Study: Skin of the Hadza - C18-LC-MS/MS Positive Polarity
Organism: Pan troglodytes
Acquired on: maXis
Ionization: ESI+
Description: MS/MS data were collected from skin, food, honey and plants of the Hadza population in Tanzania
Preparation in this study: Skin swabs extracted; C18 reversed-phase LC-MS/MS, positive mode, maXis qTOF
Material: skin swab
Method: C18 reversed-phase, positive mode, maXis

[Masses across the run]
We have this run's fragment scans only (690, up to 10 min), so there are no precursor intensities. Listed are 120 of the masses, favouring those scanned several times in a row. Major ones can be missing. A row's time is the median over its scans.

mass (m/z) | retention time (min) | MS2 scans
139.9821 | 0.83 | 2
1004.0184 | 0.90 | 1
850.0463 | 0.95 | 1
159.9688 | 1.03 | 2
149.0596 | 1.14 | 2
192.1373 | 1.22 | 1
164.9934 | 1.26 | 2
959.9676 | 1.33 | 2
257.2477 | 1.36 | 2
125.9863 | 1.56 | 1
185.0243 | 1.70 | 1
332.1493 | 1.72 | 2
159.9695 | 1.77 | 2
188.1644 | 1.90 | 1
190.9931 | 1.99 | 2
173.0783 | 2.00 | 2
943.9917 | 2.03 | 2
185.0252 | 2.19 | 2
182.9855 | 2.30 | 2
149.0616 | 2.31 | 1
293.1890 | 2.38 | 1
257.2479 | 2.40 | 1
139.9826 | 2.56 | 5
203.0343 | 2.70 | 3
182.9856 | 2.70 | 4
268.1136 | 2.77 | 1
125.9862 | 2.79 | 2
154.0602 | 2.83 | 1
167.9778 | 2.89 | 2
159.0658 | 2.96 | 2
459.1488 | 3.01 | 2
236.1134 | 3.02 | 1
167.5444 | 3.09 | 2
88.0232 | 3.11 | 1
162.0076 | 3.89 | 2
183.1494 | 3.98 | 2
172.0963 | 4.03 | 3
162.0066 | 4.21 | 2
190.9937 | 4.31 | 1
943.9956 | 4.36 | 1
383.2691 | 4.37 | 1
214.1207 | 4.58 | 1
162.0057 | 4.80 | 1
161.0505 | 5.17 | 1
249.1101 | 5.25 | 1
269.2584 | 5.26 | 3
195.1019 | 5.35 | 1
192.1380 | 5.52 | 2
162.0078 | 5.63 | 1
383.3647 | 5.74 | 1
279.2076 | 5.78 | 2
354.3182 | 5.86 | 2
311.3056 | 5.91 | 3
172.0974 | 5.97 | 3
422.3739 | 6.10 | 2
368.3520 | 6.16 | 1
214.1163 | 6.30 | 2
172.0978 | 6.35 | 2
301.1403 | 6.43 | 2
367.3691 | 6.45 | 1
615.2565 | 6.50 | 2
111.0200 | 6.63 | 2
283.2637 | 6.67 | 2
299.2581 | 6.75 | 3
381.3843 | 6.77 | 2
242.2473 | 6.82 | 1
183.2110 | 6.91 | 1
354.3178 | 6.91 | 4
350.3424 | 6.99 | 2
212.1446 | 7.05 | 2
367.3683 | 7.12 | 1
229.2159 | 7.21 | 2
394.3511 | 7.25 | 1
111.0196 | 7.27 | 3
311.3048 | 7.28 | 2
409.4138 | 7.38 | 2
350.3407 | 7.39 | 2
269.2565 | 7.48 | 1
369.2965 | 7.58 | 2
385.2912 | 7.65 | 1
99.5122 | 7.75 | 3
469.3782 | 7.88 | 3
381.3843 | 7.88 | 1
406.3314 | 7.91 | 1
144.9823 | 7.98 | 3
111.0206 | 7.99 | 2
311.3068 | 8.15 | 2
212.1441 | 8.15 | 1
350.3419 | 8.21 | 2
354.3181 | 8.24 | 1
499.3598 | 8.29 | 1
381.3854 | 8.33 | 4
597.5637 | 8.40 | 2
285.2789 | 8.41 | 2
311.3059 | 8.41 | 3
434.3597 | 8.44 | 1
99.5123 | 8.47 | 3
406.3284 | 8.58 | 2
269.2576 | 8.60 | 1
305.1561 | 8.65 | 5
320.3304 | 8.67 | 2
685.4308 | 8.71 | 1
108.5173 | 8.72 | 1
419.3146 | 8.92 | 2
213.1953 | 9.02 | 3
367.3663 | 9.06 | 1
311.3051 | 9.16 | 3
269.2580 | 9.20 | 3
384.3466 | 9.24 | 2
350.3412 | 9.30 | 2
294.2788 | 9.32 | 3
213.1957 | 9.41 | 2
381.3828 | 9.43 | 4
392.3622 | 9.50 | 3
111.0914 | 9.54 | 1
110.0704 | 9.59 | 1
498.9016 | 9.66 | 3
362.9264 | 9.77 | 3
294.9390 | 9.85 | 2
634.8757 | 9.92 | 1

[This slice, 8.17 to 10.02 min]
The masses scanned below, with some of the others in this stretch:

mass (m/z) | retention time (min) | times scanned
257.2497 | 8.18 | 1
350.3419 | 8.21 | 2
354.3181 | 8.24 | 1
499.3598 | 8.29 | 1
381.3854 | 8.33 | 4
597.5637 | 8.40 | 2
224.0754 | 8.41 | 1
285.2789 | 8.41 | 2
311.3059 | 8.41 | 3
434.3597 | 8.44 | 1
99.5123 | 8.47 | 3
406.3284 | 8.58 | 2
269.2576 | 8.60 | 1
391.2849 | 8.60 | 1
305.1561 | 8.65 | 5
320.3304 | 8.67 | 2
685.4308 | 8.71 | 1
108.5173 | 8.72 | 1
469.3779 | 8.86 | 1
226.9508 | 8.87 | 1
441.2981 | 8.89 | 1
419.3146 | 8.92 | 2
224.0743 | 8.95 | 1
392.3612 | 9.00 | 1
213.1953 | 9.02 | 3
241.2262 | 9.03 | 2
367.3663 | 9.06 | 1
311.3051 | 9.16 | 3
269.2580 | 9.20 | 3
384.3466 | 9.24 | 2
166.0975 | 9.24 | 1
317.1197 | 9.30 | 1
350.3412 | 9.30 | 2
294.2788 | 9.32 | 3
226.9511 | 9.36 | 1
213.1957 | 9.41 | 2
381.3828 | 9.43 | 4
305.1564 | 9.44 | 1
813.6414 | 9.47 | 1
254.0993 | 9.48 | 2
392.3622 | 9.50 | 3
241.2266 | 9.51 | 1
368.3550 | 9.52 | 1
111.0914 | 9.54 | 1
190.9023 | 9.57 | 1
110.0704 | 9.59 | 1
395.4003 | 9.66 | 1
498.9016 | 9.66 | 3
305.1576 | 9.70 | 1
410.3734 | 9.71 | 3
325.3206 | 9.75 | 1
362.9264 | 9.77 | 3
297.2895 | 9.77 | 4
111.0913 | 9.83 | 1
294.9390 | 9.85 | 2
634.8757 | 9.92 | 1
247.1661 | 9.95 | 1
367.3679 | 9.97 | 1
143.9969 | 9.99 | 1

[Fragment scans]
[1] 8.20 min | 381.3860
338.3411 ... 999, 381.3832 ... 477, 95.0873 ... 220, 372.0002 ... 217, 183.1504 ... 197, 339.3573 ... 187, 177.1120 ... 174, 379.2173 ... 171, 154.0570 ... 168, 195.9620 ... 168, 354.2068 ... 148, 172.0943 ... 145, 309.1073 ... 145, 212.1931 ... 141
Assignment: Tentative formulas, best first: C24H49N2O+, score 0.09.

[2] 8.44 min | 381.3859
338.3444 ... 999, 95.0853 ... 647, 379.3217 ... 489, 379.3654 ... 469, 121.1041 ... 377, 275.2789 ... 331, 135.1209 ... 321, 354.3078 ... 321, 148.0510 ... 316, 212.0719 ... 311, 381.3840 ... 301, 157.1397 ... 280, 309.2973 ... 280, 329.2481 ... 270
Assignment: Unknown.

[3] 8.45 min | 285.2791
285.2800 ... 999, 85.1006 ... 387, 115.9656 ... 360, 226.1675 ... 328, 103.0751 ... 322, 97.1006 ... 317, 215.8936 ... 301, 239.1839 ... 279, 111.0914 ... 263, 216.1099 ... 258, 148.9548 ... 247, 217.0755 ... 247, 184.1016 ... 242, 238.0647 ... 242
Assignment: Ion formula probably C18H37O2+. Some main peaks are unassigned, so the spectrum may be mixed.

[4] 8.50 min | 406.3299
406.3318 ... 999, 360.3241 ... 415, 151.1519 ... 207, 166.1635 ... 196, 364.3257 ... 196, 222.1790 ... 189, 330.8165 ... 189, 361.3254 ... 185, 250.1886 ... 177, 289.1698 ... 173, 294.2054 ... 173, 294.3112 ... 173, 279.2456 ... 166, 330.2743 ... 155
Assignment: Ion formula probably C25H44NO3+. This scan alone may not settle the call.

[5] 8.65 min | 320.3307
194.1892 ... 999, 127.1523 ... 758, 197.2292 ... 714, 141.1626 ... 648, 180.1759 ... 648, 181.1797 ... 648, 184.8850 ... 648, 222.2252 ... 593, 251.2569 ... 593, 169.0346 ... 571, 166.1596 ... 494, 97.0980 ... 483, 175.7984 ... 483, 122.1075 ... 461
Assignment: Ion formula probably C22H42N+. This scan alone may not settle the call. Some main peaks are unassigned, so the spectrum may be mixed.

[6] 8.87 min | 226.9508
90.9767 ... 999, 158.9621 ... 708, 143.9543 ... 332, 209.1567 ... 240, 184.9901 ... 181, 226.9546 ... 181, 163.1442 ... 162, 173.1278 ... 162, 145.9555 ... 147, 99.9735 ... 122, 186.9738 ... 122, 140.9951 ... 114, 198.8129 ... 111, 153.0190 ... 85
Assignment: Reads as salt cluster ion. This scan alone may not settle the call. (p = 0.72)

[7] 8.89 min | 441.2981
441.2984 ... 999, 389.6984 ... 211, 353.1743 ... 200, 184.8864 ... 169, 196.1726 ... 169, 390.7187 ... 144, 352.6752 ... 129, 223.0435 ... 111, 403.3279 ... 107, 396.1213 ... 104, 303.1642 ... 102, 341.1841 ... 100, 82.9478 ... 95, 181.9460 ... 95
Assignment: Ion formula probably C26H42NaO4+. This ion alone may not settle the call. Some main peaks are unassigned, so the spectrum may be mixed.

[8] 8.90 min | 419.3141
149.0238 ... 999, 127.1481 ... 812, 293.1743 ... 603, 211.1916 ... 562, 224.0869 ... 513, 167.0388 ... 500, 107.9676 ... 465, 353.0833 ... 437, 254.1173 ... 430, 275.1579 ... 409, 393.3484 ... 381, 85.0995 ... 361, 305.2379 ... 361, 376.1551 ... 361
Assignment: Ion formula probably C26H43O4+. This scan alone may not settle the call. Some main peaks are unassigned, so the spectrum may be mixed.

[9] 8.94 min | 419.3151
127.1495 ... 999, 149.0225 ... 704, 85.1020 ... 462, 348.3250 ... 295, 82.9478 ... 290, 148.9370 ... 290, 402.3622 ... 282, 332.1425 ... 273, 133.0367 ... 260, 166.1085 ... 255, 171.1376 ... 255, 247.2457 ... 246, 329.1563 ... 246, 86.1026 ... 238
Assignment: Ion formula probably C26H43O4+. Some main peaks are unassigned, so the spectrum may be mixed.

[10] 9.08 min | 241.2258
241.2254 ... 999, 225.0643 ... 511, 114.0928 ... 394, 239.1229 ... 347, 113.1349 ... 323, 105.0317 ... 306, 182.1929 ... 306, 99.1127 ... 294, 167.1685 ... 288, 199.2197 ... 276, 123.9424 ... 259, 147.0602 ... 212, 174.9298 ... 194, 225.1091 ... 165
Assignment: No confident match or formula.

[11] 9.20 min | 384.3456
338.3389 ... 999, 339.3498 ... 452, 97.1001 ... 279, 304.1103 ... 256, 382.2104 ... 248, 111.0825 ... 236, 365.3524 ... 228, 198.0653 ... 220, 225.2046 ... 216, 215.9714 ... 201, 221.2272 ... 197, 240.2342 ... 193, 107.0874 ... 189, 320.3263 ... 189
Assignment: Ion formula probably C23H46NO3+. This scan alone may not settle the call.

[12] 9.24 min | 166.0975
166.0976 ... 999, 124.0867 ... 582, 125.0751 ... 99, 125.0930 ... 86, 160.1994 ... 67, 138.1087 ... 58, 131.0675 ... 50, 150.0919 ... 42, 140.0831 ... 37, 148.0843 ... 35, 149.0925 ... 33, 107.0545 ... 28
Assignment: C8H12N3O+; most likely C8H11N3O as [M+H]+. No structure assigned. This scan alone may not settle the call. (p = 0.72).
Possible structures for C8H11N3O [M+H]+ (probability): 6% N-(2,5-dimethylpyrimidin-4-yl)acetamide, CC(=O)Nc1nc(C)ncc1C (in silico); 3% CC(=O)Nc1cnc(C)nc1C (in silico); 3% CC(=O)Nc1nc(C)cnc1C (in silico); 88% something else
Peaks: 166.0976: C8H12N3O+ (precursor); 140.0831: C6H10N3O+ (loss of C2H2); 124.0867: C6H10N3+ (loss of C2H2O)

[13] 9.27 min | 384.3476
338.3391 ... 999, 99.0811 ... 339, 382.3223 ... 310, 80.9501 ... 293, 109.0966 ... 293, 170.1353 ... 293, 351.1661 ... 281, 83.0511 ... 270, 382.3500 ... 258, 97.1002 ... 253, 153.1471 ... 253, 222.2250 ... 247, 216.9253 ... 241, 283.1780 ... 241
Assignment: Ion formula probably C23H46NO3+. Some main peaks are unassigned, so the spectrum may be mixed.

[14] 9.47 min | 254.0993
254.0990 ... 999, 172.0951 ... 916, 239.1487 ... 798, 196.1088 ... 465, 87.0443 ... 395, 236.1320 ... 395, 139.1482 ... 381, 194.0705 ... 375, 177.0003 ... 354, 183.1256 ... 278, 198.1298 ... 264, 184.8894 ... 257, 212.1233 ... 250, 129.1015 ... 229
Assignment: Small ions: 87.0443 C4H7O2+.

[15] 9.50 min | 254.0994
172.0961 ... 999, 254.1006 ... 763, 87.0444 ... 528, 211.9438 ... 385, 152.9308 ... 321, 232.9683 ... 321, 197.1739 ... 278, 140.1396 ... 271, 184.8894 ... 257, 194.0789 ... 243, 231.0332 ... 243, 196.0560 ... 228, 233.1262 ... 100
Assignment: Precursor loses C2H4O2 to 194.0789. Small ions: 87.0444 C4H7O2+.

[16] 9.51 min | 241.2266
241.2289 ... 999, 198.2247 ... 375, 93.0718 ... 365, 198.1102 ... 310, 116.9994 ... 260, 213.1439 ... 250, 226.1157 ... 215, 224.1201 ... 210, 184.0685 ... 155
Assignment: Ion formula probably C14H29N2O+. This scan alone may not settle the call.

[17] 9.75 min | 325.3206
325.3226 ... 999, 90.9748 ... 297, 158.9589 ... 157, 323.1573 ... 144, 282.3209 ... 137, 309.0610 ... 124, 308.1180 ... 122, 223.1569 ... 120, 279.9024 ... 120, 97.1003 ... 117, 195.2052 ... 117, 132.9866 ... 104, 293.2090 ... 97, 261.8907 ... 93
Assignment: Small ions: 97.1003 C7H13+.

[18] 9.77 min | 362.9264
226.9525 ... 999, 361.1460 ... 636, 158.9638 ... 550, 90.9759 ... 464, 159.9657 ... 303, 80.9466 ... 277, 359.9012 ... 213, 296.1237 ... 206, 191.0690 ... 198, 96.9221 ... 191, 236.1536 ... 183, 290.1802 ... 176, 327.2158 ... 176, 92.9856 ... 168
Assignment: Reads as salt cluster ion. This scan alone may not settle the call. (p = 0.78)

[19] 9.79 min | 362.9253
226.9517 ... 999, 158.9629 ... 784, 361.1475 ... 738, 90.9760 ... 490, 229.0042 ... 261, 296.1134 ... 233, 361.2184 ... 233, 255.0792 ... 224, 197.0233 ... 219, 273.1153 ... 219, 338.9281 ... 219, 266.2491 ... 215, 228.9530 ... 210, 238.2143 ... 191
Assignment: Reads as salt cluster ion. This scan alone may not settle the call. (p = 0.75)

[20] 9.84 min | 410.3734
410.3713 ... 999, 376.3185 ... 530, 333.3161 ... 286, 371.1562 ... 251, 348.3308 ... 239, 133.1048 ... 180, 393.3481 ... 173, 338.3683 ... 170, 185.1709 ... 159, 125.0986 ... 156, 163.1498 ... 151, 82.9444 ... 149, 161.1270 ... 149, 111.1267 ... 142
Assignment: Precursor loses NH3 to 393.3481. Small ions: 163.1498 C12H19+.

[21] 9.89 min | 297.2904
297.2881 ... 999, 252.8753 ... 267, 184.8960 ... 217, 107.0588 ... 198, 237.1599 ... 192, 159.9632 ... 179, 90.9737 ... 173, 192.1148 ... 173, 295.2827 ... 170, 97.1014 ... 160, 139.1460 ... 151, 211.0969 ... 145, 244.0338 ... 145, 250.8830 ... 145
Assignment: Small ions: 97.1014 C7H13+.

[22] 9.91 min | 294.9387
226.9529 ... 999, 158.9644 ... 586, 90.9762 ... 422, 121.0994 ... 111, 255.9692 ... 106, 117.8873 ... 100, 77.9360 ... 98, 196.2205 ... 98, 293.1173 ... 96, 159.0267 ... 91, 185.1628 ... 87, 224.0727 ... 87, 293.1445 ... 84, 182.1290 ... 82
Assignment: Reads as salt cluster ion. (p = 0.80)

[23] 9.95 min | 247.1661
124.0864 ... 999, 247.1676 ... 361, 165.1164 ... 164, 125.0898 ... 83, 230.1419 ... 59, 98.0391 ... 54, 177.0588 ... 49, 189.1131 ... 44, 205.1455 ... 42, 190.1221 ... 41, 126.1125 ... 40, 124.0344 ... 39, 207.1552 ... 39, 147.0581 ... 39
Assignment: Ion formula probably C11H23N2O4+. Some main peaks are unassigned, so the spectrum may be mixed.

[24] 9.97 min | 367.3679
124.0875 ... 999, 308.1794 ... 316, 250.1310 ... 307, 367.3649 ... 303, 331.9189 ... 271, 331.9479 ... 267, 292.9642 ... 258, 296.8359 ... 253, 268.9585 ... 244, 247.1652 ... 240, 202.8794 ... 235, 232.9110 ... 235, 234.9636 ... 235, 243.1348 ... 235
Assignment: Unknown.

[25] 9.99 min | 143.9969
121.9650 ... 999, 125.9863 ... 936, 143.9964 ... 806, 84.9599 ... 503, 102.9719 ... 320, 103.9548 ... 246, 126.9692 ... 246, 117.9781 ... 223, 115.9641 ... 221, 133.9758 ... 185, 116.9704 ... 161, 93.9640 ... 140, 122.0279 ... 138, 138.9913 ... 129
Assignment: Reads as inorganic or metal-containing ion. This scan alone may not settle the call. (p = 0.78)

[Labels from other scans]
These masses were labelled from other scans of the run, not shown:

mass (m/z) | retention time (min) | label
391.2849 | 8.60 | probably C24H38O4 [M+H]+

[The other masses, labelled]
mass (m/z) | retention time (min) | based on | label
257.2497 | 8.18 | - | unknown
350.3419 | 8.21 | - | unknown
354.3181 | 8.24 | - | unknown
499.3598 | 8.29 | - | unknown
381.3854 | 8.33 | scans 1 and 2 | unknown
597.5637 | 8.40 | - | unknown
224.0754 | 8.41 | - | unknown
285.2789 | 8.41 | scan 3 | tentatively C18H37O2+ (the spectrum may be mixed)
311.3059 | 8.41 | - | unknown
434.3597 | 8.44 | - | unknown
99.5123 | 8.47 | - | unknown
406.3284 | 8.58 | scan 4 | tentatively C25H44NO3+
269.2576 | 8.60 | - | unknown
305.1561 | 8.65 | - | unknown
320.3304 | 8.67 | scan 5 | tentatively C22H42N+ (the spectrum may be mixed)
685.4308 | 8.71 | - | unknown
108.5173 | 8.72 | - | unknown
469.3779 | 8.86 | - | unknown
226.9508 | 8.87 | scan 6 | probably a salt cluster ion
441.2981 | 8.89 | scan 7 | tentatively C26H42NaO4+ (the spectrum may be mixed)
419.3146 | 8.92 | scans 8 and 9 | tentatively C26H43O4+ (the spectrum may be mixed)
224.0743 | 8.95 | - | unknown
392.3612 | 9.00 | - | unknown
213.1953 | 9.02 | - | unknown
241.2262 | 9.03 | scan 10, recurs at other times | unknown (perhaps background, or a peak's tail)
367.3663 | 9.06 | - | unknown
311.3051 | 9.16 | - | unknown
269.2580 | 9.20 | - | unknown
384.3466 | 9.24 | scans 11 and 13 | tentatively C23H46NO3+
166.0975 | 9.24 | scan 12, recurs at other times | probably C8H11N3O [M+H]+ (perhaps background, or a peak's tail)
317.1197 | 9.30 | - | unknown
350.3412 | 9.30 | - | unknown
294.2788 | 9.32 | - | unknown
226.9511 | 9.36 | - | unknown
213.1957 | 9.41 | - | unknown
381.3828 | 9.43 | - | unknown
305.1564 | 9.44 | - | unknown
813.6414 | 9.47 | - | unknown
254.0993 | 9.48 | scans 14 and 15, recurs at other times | unknown (perhaps background, or a peak's tail)
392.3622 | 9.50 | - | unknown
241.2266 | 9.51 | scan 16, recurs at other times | tentatively C14H29N2O+ (perhaps background, or a peak's tail)
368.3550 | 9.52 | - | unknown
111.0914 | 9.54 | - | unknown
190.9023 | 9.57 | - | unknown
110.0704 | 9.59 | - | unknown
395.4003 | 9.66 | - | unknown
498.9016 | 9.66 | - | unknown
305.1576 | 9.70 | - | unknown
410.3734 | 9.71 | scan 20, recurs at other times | unknown (perhaps background, or a peak's tail)
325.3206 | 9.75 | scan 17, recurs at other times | unknown (perhaps background, or a peak's tail)
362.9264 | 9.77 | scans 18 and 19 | probably a salt cluster ion
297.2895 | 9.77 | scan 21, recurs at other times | unknown (perhaps background, or a peak's tail)
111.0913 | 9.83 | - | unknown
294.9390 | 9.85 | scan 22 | probably a salt cluster ion
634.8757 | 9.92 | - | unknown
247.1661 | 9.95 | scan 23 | tentatively C11H23N2O4+ (the spectrum may be mixed)
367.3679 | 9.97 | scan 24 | unknown
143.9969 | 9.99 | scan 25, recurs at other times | probably an inorganic or metal-containing ion (perhaps background, or a peak's tail)